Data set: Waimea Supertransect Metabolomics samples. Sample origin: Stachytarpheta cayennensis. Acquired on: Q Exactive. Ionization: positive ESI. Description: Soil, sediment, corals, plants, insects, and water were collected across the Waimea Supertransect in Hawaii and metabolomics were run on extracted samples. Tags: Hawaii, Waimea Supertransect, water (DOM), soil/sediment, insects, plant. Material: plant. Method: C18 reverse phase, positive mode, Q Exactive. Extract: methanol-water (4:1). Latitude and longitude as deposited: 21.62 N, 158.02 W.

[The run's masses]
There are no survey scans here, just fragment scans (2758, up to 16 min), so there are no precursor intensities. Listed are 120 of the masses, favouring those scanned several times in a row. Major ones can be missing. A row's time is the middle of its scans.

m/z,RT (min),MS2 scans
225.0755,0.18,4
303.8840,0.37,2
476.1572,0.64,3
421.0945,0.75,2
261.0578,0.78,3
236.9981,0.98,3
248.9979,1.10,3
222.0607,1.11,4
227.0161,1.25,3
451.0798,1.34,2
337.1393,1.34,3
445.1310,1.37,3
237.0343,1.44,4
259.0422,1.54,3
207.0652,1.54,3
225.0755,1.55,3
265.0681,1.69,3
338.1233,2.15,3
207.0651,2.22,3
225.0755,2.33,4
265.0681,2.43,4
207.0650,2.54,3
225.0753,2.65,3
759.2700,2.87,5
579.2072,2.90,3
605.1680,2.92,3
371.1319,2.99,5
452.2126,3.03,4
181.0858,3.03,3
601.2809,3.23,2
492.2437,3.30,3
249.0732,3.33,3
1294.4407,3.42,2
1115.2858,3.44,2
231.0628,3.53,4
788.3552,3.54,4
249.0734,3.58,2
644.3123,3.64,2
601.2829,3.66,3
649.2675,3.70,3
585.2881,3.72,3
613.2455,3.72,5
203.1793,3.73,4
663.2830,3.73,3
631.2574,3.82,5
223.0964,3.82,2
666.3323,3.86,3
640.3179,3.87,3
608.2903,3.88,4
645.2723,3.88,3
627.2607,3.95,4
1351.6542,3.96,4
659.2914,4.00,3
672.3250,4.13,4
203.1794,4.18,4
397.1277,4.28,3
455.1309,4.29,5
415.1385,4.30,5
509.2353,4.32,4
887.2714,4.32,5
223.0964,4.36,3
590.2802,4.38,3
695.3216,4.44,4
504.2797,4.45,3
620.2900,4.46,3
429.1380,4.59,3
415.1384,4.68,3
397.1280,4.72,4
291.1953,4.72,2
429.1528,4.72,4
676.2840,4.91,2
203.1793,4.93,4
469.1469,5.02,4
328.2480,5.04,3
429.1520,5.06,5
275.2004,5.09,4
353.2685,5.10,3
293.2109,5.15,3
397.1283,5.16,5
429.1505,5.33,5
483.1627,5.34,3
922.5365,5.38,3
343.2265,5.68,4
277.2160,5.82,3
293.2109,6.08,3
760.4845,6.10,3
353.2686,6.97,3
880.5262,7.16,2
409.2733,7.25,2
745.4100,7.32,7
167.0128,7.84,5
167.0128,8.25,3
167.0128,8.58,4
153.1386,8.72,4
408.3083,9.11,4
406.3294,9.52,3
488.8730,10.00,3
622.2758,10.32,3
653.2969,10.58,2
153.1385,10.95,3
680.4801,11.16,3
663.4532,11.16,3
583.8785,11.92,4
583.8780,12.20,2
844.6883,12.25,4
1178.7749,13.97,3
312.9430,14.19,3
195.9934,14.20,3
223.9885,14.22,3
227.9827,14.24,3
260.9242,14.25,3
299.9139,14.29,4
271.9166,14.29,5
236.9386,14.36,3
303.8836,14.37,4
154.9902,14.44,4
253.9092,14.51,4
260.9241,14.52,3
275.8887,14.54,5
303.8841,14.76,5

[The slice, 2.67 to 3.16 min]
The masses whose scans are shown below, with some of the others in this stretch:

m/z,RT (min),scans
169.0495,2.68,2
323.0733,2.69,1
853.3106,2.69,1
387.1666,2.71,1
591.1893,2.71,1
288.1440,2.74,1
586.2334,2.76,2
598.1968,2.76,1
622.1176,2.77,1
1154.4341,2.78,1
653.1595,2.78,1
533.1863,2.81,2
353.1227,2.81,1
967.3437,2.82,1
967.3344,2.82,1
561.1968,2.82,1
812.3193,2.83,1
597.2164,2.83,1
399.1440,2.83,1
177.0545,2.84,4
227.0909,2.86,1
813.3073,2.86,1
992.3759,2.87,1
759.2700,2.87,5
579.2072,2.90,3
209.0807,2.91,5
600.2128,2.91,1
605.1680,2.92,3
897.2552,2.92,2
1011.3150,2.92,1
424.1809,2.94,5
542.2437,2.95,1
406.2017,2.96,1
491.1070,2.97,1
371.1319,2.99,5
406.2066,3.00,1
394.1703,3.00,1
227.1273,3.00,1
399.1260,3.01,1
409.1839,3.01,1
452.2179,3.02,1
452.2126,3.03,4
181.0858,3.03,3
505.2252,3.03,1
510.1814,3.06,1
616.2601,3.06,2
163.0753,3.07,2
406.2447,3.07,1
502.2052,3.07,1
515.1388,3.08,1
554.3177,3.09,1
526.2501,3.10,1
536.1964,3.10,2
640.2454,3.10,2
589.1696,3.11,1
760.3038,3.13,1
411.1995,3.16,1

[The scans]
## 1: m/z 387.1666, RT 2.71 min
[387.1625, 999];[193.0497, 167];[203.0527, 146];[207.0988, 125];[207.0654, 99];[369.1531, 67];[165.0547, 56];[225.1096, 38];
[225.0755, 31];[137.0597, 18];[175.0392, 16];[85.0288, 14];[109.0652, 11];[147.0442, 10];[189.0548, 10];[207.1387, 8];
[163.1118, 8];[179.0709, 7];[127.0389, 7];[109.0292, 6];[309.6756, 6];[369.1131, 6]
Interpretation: Low-mass fragments fit 109.0652 C7H9O+, 85.0288 C4H5O2+. No formula scored well. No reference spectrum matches.

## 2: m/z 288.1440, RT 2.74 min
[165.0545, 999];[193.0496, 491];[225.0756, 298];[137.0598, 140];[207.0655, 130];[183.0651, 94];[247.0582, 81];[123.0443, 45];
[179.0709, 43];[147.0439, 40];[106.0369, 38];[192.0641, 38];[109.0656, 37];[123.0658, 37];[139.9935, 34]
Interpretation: C13H22NO6+; most likely C13H18O6 as [M+NH4]+. No structure assigned.
Peaks:
- m/z 225.0756 C11H13O5+
- m/z 207.0655 C11H11O4+
- m/z 193.0496 C10H9O4+
- m/z 183.0651 C9H11O4+
- m/z 179.0709 C10H11O3+
- m/z 137.0598 C8H9O2+
- m/z 123.0443 C7H7O2+
Structure candidates for C13H18O6 [M+NH4]+, most likely first:
- 6% CCOC(=O)CC1C(C(=O)OC)=COC(C)C1C=O
- 4% CCOC(=O)C=CC=CCC(C(=O)OC)C(=O)OC
- 4% CCOC(=O)C=C1CC(C(=O)OC)C(C(=O)OC)C1
- 86% not listed

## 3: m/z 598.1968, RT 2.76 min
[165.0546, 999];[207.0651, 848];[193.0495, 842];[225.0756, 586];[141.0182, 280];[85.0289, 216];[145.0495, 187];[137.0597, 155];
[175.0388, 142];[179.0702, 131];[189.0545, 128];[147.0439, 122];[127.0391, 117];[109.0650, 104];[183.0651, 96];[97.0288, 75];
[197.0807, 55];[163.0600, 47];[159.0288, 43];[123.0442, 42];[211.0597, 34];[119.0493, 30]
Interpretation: C23H36NO17+; most likely C23H32O17 as [M+NH4]+. No structure assigned.
Peaks:
- m/z 225.0756 C11H13O5+
- m/z 207.0651 C11H11O4+
- m/z 197.0807 C10H13O4+
- m/z 193.0495 C10H9O4+
- m/z 189.0545 C11H9O3+
- m/z 183.0651 C9H11O4+
- m/z 179.0702 C10H11O3+
- m/z 175.0388 C10H7O3+
- m/z 165.0546 C9H9O3+
- m/z 163.0600 C6H11O5+
- m/z 159.0288 C6H7O5+
- m/z 147.0439 C9H7O2+
- m/z 145.0495 C6H9O4+
- m/z 141.0182 C6H5O4+
- m/z 137.0597 C8H9O2+
- m/z 127.0391 C6H7O3+
- m/z 123.0442 C7H7O2+
- m/z 109.0650 C7H9O+
- m/z 97.0288 C5H5O2+
- m/z 85.0289 C4H5O2+

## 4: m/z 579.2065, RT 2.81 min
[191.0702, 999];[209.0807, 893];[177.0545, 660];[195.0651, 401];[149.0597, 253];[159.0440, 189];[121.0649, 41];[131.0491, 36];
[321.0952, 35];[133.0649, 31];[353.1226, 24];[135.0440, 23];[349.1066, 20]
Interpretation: Ion formula C28H35O13+; adduct and structure open. Likely class: Prenol lipids.
Peaks:
- m/z 209.0807 C11H13O4+
- m/z 195.0651 C10H11O4+
- m/z 191.0702 C11H11O3+
- m/z 177.0545 C10H9O3+
- m/z 159.0440 C10H7O2+
- m/z 149.0597 C9H9O2+
- m/z 121.0649 C8H9O+

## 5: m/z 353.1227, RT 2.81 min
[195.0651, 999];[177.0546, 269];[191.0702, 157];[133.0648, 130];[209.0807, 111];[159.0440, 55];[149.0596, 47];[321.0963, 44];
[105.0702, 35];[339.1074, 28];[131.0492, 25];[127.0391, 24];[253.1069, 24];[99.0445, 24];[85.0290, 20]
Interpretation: Ion formula C17H21O8+; adduct and structure open.
Peaks:
- m/z 321.0963 C16H17O7+ (loss of CH4O)
- m/z 209.0807 C11H13O4+
- m/z 195.0651 C10H11O4+
- m/z 191.0702 C11H11O3+
- m/z 177.0546 C10H9O3+
- m/z 159.0440 C10H7O2+
- m/z 149.0596 C9H9O2+
- m/z 133.0648 C9H9O+

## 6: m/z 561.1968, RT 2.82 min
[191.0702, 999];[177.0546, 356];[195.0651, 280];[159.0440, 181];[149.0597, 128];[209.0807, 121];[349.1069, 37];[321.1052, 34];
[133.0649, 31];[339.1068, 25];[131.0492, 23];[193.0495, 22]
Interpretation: Ion formula C28H33O12+; adduct and structure open. Likely class: Prenol lipids.
Peaks:
- m/z 209.0807 C11H13O4+
- m/z 195.0651 C10H11O4+
- m/z 191.0702 C11H11O3+
- m/z 177.0546 C10H9O3+
- m/z 159.0440 C10H7O2+
- m/z 149.0597 C9H9O2+

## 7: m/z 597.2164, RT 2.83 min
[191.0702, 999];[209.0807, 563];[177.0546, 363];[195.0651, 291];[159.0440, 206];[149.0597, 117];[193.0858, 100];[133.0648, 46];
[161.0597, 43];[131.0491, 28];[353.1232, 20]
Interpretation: Ion formula C28H37O14+; adduct and structure open. Likely class: Prenol lipids.
Peaks:
- m/z 209.0807 C11H13O4+
- m/z 195.0651 C10H11O4+
- m/z 193.0858 C11H13O3+
- m/z 191.0702 C11H11O3+
- m/z 177.0546 C10H9O3+
- m/z 161.0597 C10H9O2+
- m/z 159.0440 C10H7O2+
- m/z 149.0597 C9H9O2+
- m/z 133.0648 C9H9O+

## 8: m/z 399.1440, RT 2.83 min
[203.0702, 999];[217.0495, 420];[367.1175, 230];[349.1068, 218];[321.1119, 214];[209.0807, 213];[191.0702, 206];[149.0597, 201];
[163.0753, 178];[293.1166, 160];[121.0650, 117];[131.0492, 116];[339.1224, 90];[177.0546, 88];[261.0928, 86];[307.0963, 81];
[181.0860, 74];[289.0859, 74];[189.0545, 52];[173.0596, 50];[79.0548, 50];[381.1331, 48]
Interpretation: Best ion formula, uncertain: C22H23O7+.
Peaks:
- m/z 381.1331 C22H21O6+ (loss of H2O)
- m/z 367.1175 C21H19O6+ (loss of CH4O)
- m/z 349.1068 C21H17O5+
- m/z 339.1224 C20H19O5+ (loss of C2H4O2)
- m/z 321.1119 C20H17O4+ (loss of C2H6O3)
- m/z 307.0963 C19H15O4+ (loss of C3H8O3)
- m/z 289.0859 C19H13O3+
- m/z 217.0495 C12H9O4+
- m/z 209.0807 C11H13O4+
- m/z 203.0702 C12H11O3+
- m/z 191.0702 C11H11O3+
- m/z 189.0545 C11H9O3+
- m/z 181.0860 C10H13O3+
- m/z 177.0546 C10H9O3+
- m/z 173.0596 C11H9O2+
- m/z 163.0753 C10H11O2+
- m/z 149.0597 C9H9O2+
- m/z 131.0492 C9H7O+
- m/z 121.0650 C8H9O+
- m/z 79.0548 C6H7+

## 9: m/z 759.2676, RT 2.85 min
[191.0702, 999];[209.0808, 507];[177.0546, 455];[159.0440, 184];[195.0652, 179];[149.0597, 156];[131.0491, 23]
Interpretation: Candidate ion formulas, none certain: C38H47O14S+ 0.59; C34H47O19+ 0.14. The first would be C38H46O14S as [M+H]+. Under C38H47O14S+: assigned ions: 209.0808 C11H13O4+, 195.0652 C10H11O4+, 191.0702 C11H11O3+, 177.0546 C10H9O3+, 159.0440 C10H7O2+, 149.0597 C9H9O2+. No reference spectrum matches.

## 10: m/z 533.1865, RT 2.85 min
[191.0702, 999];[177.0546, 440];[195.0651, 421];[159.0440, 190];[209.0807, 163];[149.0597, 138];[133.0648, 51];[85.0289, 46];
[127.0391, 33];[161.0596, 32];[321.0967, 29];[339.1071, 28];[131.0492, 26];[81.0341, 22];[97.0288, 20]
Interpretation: Ion formula C23H33O14+; adduct and structure open.
Peaks:
- m/z 209.0807 C11H13O4+
- m/z 195.0651 C10H11O4+
- m/z 191.0702 C11H11O3+
- m/z 177.0546 C10H9O3+
- m/z 159.0440 C10H7O2+
- m/z 149.0597 C9H9O2+
- m/z 133.0648 C9H9O+
- m/z 85.0289 C4H5O2+
Structure candidates, most likely first:
- 5% COC(=O)C1=COC(OC2OC(COC3OC(CO)C(O)C(O)C3O)C(O)C(O)C2O)C2C1C=CC2(C)O as [M+H-H2O]+ (in silico)
- 4% COC(=O)C1=COC(OC2OC(CO)C(O)C(O)C2O)C2C1C=CC2(C)OC1OC(CO)C(O)C(O)C1O as [M+H-H2O]+ (in silico)
- 3% COC(=O)C1=COC(OC2OC(COC(C)=O)C(O)C(O)C2O)C2C1C(OC(C)=O)CC2(C)OC(C)=O as [M+H]+
- 88% not listed

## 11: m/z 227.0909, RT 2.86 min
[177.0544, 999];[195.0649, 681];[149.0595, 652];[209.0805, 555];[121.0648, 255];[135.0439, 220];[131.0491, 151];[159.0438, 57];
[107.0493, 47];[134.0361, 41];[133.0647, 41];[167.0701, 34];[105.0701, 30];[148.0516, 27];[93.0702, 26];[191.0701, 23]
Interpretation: C11H15O5+; most likely C11H14O5 as [M+H]+. No structure assigned. Likely class: Prenol lipids.
Peaks:
- m/z 209.0805 C11H13O4+ (loss of H2O)
- m/z 195.0649 C10H11O4+ (loss of CH4O)
- m/z 177.0544 C10H9O3+
- m/z 159.0438 C10H7O2+
- m/z 149.0595 C9H9O2+ (loss of C2H6O3)
- m/z 135.0439 C8H7O2+ (loss of C3H8O3)
- m/z 133.0647 C9H9O+ (loss of C2H6O4)
- m/z 131.0491 C9H7O+
- m/z 121.0648 C8H9O+
- m/z 107.0493 C7H7O+

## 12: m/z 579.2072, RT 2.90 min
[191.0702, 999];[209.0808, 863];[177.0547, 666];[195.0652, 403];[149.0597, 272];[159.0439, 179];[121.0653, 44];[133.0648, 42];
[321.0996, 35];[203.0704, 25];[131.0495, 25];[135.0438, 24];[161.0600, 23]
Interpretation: Ion formula C28H35O13+; adduct and structure open.
Peaks:
- m/z 209.0808 C11H13O4+
- m/z 195.0652 C10H11O4+
- m/z 191.0702 C11H11O3+
- m/z 177.0547 C10H9O3+
- m/z 159.0439 C10H7O2+
- m/z 149.0597 C9H9O2+
- m/z 133.0648 C9H9O+
- m/z 121.0653 C8H9O+

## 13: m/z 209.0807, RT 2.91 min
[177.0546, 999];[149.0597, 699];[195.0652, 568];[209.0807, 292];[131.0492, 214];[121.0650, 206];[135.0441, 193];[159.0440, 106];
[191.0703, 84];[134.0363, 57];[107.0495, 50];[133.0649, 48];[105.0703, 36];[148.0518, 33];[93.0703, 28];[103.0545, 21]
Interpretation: Ion formula C11H13O4+; adduct and structure open. May be an in-source fragment.
Peaks:
- m/z 209.0807 C11H13O4+ precursor
- m/z 195.0652 C10H11O4+ (loss of CH2)
- m/z 191.0703 C11H11O3+ (loss of H2O)
- m/z 177.0546 C10H9O3+ (loss of CH4O)
- m/z 159.0440 C10H7O2+
- m/z 149.0597 C9H9O2+ (loss of C2H4O2)
- m/z 135.0441 C8H7O2+ (loss of C3H6O2)
- m/z 133.0649 C9H9O+ (loss of C2H4O3)
- m/z 131.0492 C9H7O+ (loss of C2H6O3)
- m/z 121.0650 C8H9O+ (loss of C3H4O3)
- m/z 107.0495 C7H7O+

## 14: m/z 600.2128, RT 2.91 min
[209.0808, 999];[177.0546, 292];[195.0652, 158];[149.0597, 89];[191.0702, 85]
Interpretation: Ion formula C23H38NO17+; adduct and structure open. Likely class: Prenol lipids.
Peaks:
- m/z 209.0808 C11H13O4+
- m/z 195.0652 C10H11O4+
- m/z 191.0702 C11H11O3+
- m/z 177.0546 C10H9O3+
- m/z 149.0597 C9H9O2+

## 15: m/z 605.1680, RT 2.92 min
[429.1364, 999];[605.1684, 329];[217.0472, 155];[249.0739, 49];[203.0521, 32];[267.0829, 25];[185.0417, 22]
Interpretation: C23H34NaO17+; most likely C23H34O17 as [M+Na]+. No structure assigned.
Peaks:
- m/z 605.1684 C23H34NaO17+ precursor
- m/z 429.1364 C17H26NaO11+
- m/z 249.0739 C11H14NaO5+
- m/z 217.0472 C10H10NaO4+

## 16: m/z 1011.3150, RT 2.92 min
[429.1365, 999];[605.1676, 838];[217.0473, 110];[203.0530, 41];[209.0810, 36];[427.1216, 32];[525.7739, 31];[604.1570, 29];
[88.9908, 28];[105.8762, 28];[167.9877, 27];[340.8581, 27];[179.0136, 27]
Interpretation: Best ion formula, uncertain: C40H60NaO28+. Another ion of the same compound would help confirm this.
Peaks:
- m/z 429.1365 C17H26NaO11+
- m/z 217.0473 C10H10NaO4+
- m/z 203.0530 C6H12NaO6+

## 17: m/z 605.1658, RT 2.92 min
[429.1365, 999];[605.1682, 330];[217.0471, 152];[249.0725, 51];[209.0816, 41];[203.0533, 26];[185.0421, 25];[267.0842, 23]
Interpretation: C23H34NaO17+; most likely C23H34O17 as [M+Na]+. No structure assigned.
Peaks:
- m/z 605.1682 C23H34NaO17+ precursor
- m/z 429.1365 C17H26NaO11+
- m/z 217.0471 C10H10NaO4+
- m/z 209.0816 C11H13O4+

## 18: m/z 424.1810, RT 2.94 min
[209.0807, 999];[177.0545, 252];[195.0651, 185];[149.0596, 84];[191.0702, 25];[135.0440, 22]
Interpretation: C17H30NO11+; most likely C17H26O11 as [M+NH4]+. No structure assigned.
Peaks:
- m/z 209.0807 C11H13O4+
- m/z 195.0651 C10H11O4+
- m/z 177.0545 C10H9O3+
- m/z 149.0596 C9H9O2+
Structure candidates for C17H26O11 [M+NH4]+, most likely first:
- 29% Ipolamiide, COC(=O)C1=COC(OC2OC(CO)C(O)C(O)C2O)C2C(C)(O)CCC12O
- 6% 5,9-epi-penstemoside, COC(=O)C1=COC(OC2OC(CO)C(O)C(O)C2O)C2C(C)CC(O)C12O
- 6% Shanzhiside methyl ester, COC(=O)C1=COC(OC2OC(CO)C(O)C(O)C2O)C2C1C(O)CC2(C)O
- 59% not listed

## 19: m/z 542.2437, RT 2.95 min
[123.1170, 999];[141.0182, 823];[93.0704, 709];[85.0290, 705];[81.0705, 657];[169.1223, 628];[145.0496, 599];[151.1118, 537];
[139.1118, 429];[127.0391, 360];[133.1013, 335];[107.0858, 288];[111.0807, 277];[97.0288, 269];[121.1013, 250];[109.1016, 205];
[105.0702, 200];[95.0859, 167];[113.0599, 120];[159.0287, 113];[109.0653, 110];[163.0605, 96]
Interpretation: C22H40NO14+; most likely C22H36O14 as [M+NH4]+. No structure assigned.
Peaks:
- m/z 169.1223 C10H17O2+
- m/z 163.0605 C6H11O5+
- m/z 159.0287 C6H7O5+
- m/z 151.1118 C10H15O+
- m/z 145.0496 C6H9O4+
- m/z 141.0182 C6H5O4+
- m/z 139.1118 C9H15O+
- m/z 133.1013 C10H13+
- m/z 127.0391 C6H7O3+
- m/z 123.1170 C9H15+
- m/z 121.1013 C9H13+
- m/z 113.0599 C6H9O2+
- m/z 111.0807 C7H11O+
- m/z 109.1016 C8H13+
- m/z 109.0653 C7H9O+
- m/z 107.0858 C8H11+
- m/z 105.0702 C8H9+
- m/z 97.0288 C5H5O2+
- m/z 95.0859 C7H11+
- m/z 93.0704 C7H9+
- m/z 85.0290 C4H5O2+
- m/z 81.0705 C6H9+

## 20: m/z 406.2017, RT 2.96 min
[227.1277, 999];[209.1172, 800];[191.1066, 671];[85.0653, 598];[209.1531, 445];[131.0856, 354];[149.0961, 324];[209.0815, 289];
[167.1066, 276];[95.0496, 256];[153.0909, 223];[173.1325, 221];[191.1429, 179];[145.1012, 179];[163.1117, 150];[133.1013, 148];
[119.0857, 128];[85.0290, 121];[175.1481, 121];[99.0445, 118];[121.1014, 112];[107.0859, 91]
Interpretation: Candidate ion formulas, none certain: C25H28NO4+ 0.65. Under C25H28NO4+: peaks explained: 227.1277 C12H19O4+, 209.1531 C13H21O2+, 209.1172 C12H17O3+, 209.0815 C11H13O4+, 191.1429 C13H19O+, 191.1066 C12H15O2+, 175.1481 C13H19+, 173.1325 C13H17+, 167.1066 C10H15O2+, 163.1117 C11H15O+, 153.0909 C9H13O2+, 149.0961 C10H13O+, 145.1012 C11H13+, 133.1013 C10H13+, 131.0856 C10H11+, 121.1014 C9H13+, 119.0857 C9H11+, 107.0859 C8H11+, 99.0445 C5H7O2+, 95.0496 C6H7O+, 85.0653 C5H9O+, 85.0290 C4H5O2+. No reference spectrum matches.

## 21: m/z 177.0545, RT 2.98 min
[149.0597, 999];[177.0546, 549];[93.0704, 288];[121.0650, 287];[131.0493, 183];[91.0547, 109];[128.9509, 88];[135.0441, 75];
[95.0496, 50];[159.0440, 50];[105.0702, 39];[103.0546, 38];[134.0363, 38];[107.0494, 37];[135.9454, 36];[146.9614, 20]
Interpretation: Ion formula C10H9O3+; adduct and structure open. Likely class: Benzofurans.
Peaks:
- m/z 177.0546 C10H9O3+ precursor
- m/z 159.0440 C10H7O2+ (loss of H2O)
- m/z 149.0597 C9H9O2+ (loss of CO)
- m/z 135.0441 C8H7O2+ (loss of C2H2O)
- m/z 131.0493 C9H7O+ (loss of CH2O2)
- m/z 121.0650 C8H9O+ (loss of C2O2)
- m/z 95.0496 C6H7O+ (loss of C4H2O2)
- m/z 93.0704 C7H9+ (loss of C3O3)
- m/z 91.0547 C7H7+ (loss of C3H2O3)

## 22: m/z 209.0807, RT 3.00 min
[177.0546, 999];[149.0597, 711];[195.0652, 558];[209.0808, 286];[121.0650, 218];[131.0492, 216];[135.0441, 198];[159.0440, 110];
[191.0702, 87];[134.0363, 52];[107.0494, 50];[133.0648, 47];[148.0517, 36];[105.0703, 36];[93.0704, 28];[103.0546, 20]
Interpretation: Ion formula C11H13O4+; adduct and structure open.
Peaks:
- m/z 209.0808 C11H13O4+ precursor
- m/z 195.0652 C10H11O4+ (loss of CH2)
- m/z 191.0702 C11H11O3+ (loss of H2O)
- m/z 177.0546 C10H9O3+ (loss of CH4O)
- m/z 159.0440 C10H7O2+
- m/z 149.0597 C9H9O2+ (loss of C2H4O2)
- m/z 135.0441 C8H7O2+ (loss of C3H6O2)
- m/z 133.0648 C9H9O+ (loss of C2H4O3)
- m/z 131.0492 C9H7O+ (loss of C2H6O3)
- m/z 121.0650 C8H9O+ (loss of C3H4O3)
- m/z 107.0494 C7H7O+

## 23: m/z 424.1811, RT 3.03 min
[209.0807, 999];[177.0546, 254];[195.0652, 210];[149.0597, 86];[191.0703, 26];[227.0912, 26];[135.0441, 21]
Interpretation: C17H30NO11+; most likely C17H26O11 as [M+NH4]+. No structure assigned. Likely class: Prenol lipids.
Peaks:
- m/z 209.0807 C11H13O4+
- m/z 195.0652 C10H11O4+
- m/z 177.0546 C10H9O3+
- m/z 149.0597 C9H9O2+
Structure candidates for C17H26O11 [M+NH4]+, most likely first:
- 29% Ipolamiide, COC(=O)C1=COC(OC2OC(CO)C(O)C(O)C2O)C2C(C)(O)CCC12O
- 6% 5,9-epi-penstemoside, COC(=O)C1=COC(OC2OC(CO)C(O)C(O)C2O)C2C(C)CC(O)C12O
- 6% Shanzhiside methyl ester, COC(=O)C1=COC(OC2OC(CO)C(O)C(O)C2O)C2C1C(O)CC2(C)O
- 59% not listed

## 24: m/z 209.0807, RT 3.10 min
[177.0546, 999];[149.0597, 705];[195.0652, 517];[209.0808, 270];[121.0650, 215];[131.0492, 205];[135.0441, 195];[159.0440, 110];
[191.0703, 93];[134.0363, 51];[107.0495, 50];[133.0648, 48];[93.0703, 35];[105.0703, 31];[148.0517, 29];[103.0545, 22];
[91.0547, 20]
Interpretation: Ion formula C11H13O4+; adduct and structure open. May be an in-source fragment.
Peaks:
- m/z 209.0808 C11H13O4+ precursor
- m/z 195.0652 C10H11O4+ (loss of CH2)
- m/z 191.0703 C11H11O3+ (loss of H2O)
- m/z 177.0546 C10H9O3+ (loss of CH4O)
- m/z 159.0440 C10H7O2+
- m/z 149.0597 C9H9O2+ (loss of C2H4O2)
- m/z 135.0441 C8H7O2+ (loss of C3H6O2)
- m/z 133.0648 C9H9O+ (loss of C2H4O3)
- m/z 131.0492 C9H7O+ (loss of C2H6O3)
- m/z 121.0650 C8H9O+ (loss of C3H4O3)
- m/z 107.0495 C7H7O+

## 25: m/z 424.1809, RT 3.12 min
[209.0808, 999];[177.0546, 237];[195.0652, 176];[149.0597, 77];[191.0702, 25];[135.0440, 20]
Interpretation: C17H30NO11+; most likely C17H26O11 as [M+NH4]+. No structure assigned. Likely class: Prenol lipids.
Peaks:
- m/z 209.0808 C11H13O4+
- m/z 195.0652 C10H11O4+
- m/z 177.0546 C10H9O3+
- m/z 149.0597 C9H9O2+
Structure candidates for C17H26O11 [M+NH4]+, most likely first:
- 29% Ipolamiide, COC(=O)C1=COC(OC2OC(CO)C(O)C(O)C2O)C2C(C)(O)CCC12O
- 6% 5,9-epi-penstemoside, COC(=O)C1=COC(OC2OC(CO)C(O)C(O)C2O)C2C(C)CC(O)C12O
- 6% Shanzhiside methyl ester, COC(=O)C1=COC(OC2OC(CO)C(O)C(O)C2O)C2C1C(O)CC2(C)O
- 59% not listed

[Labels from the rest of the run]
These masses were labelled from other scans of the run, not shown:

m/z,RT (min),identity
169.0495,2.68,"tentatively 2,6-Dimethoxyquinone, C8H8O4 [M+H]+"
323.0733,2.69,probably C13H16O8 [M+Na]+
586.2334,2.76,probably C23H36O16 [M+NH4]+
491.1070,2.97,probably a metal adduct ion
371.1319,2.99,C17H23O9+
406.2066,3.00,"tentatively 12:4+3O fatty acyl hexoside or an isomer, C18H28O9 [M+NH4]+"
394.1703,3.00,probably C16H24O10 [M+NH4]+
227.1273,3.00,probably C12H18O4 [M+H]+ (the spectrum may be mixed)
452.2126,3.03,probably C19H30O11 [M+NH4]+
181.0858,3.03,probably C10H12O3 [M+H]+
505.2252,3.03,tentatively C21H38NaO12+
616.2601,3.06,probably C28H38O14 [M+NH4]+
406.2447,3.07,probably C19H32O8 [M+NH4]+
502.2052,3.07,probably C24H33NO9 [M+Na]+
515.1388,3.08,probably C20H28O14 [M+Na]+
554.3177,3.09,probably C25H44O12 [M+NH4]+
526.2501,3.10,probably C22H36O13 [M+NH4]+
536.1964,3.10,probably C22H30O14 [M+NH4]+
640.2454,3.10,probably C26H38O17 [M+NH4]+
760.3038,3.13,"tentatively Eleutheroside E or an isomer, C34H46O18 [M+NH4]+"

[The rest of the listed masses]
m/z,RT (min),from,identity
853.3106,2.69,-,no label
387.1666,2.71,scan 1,no label
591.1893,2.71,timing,probably [M+Na]+ of the molecule that gives 586.2334 (C23H36O16)
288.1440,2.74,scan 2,probably C13H18O6 [M+NH4]+
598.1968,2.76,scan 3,probably C23H32O17 [M+NH4]+
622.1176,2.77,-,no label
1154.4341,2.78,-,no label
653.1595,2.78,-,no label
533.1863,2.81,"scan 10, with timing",probably [M+H-2H2O]+ of the molecule that gives 586.2334 (C23H36O16)
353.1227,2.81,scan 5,C17H21O8+
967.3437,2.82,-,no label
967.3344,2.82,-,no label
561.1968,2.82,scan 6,C28H33O12+
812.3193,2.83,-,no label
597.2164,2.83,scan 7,C28H37O14+
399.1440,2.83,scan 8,tentatively C22H23O7+
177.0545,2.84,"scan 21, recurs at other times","C10H9O3+ (perhaps background, or a peak's tail)"
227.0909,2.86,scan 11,probably C11H14O5 [M+H]+
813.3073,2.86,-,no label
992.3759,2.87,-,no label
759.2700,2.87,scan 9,no label
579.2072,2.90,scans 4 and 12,C28H35O13+
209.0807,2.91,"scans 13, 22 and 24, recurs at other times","C11H13O4+ (perhaps background, or a peak's tail)"
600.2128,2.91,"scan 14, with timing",probably [M+NH4]+ of the molecule that gives 605.1680 (C23H34O17)
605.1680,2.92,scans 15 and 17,probably C23H34O17 [M+Na]+
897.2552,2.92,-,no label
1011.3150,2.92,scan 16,tentatively C40H60NaO28+
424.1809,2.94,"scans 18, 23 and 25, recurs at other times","probably C17H26O11 [M+NH4]+ (perhaps background, or a peak's tail)"
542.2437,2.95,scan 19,probably C22H36O14 [M+NH4]+
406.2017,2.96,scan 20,no label
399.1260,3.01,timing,probably [M+Na]+ of the molecule that gives 394.1703 (C16H24O10)
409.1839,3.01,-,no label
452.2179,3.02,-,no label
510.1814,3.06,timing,probably [M+NH4]+ of the molecule that gives 515.1388 (C20H28O14)
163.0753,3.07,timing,probably [M+H-H2O]+ of the molecule that gives 181.0858 (C10H12O3)
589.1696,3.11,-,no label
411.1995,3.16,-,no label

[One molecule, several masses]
- At 2.76 min, 3 masses probably come from one molecule, C23H36O16: 586.2334 [M+NH4]+, 591.1893 [M+Na]+ and 533.1863 [M+H-2H2O]+.
- At 2.92 min, 2 masses probably come from one molecule, C23H34O17: 605.1680 [M+Na]+ and 600.2128 [M+NH4]+.
- At 3.00 min, 2 masses probably come from one molecule, C16H24O10: 394.1703 [M+NH4]+ and 399.1260 [M+Na]+.
- At 3.03 min, 2 masses probably come from one molecule, C10H12O3: 181.0858 [M+H]+ and 163.0753 [M+H-H2O]+.
- At 3.08 min, 2 masses probably come from one molecule, C20H28O14: 515.1388 [M+Na]+ and 510.1814 [M+NH4]+.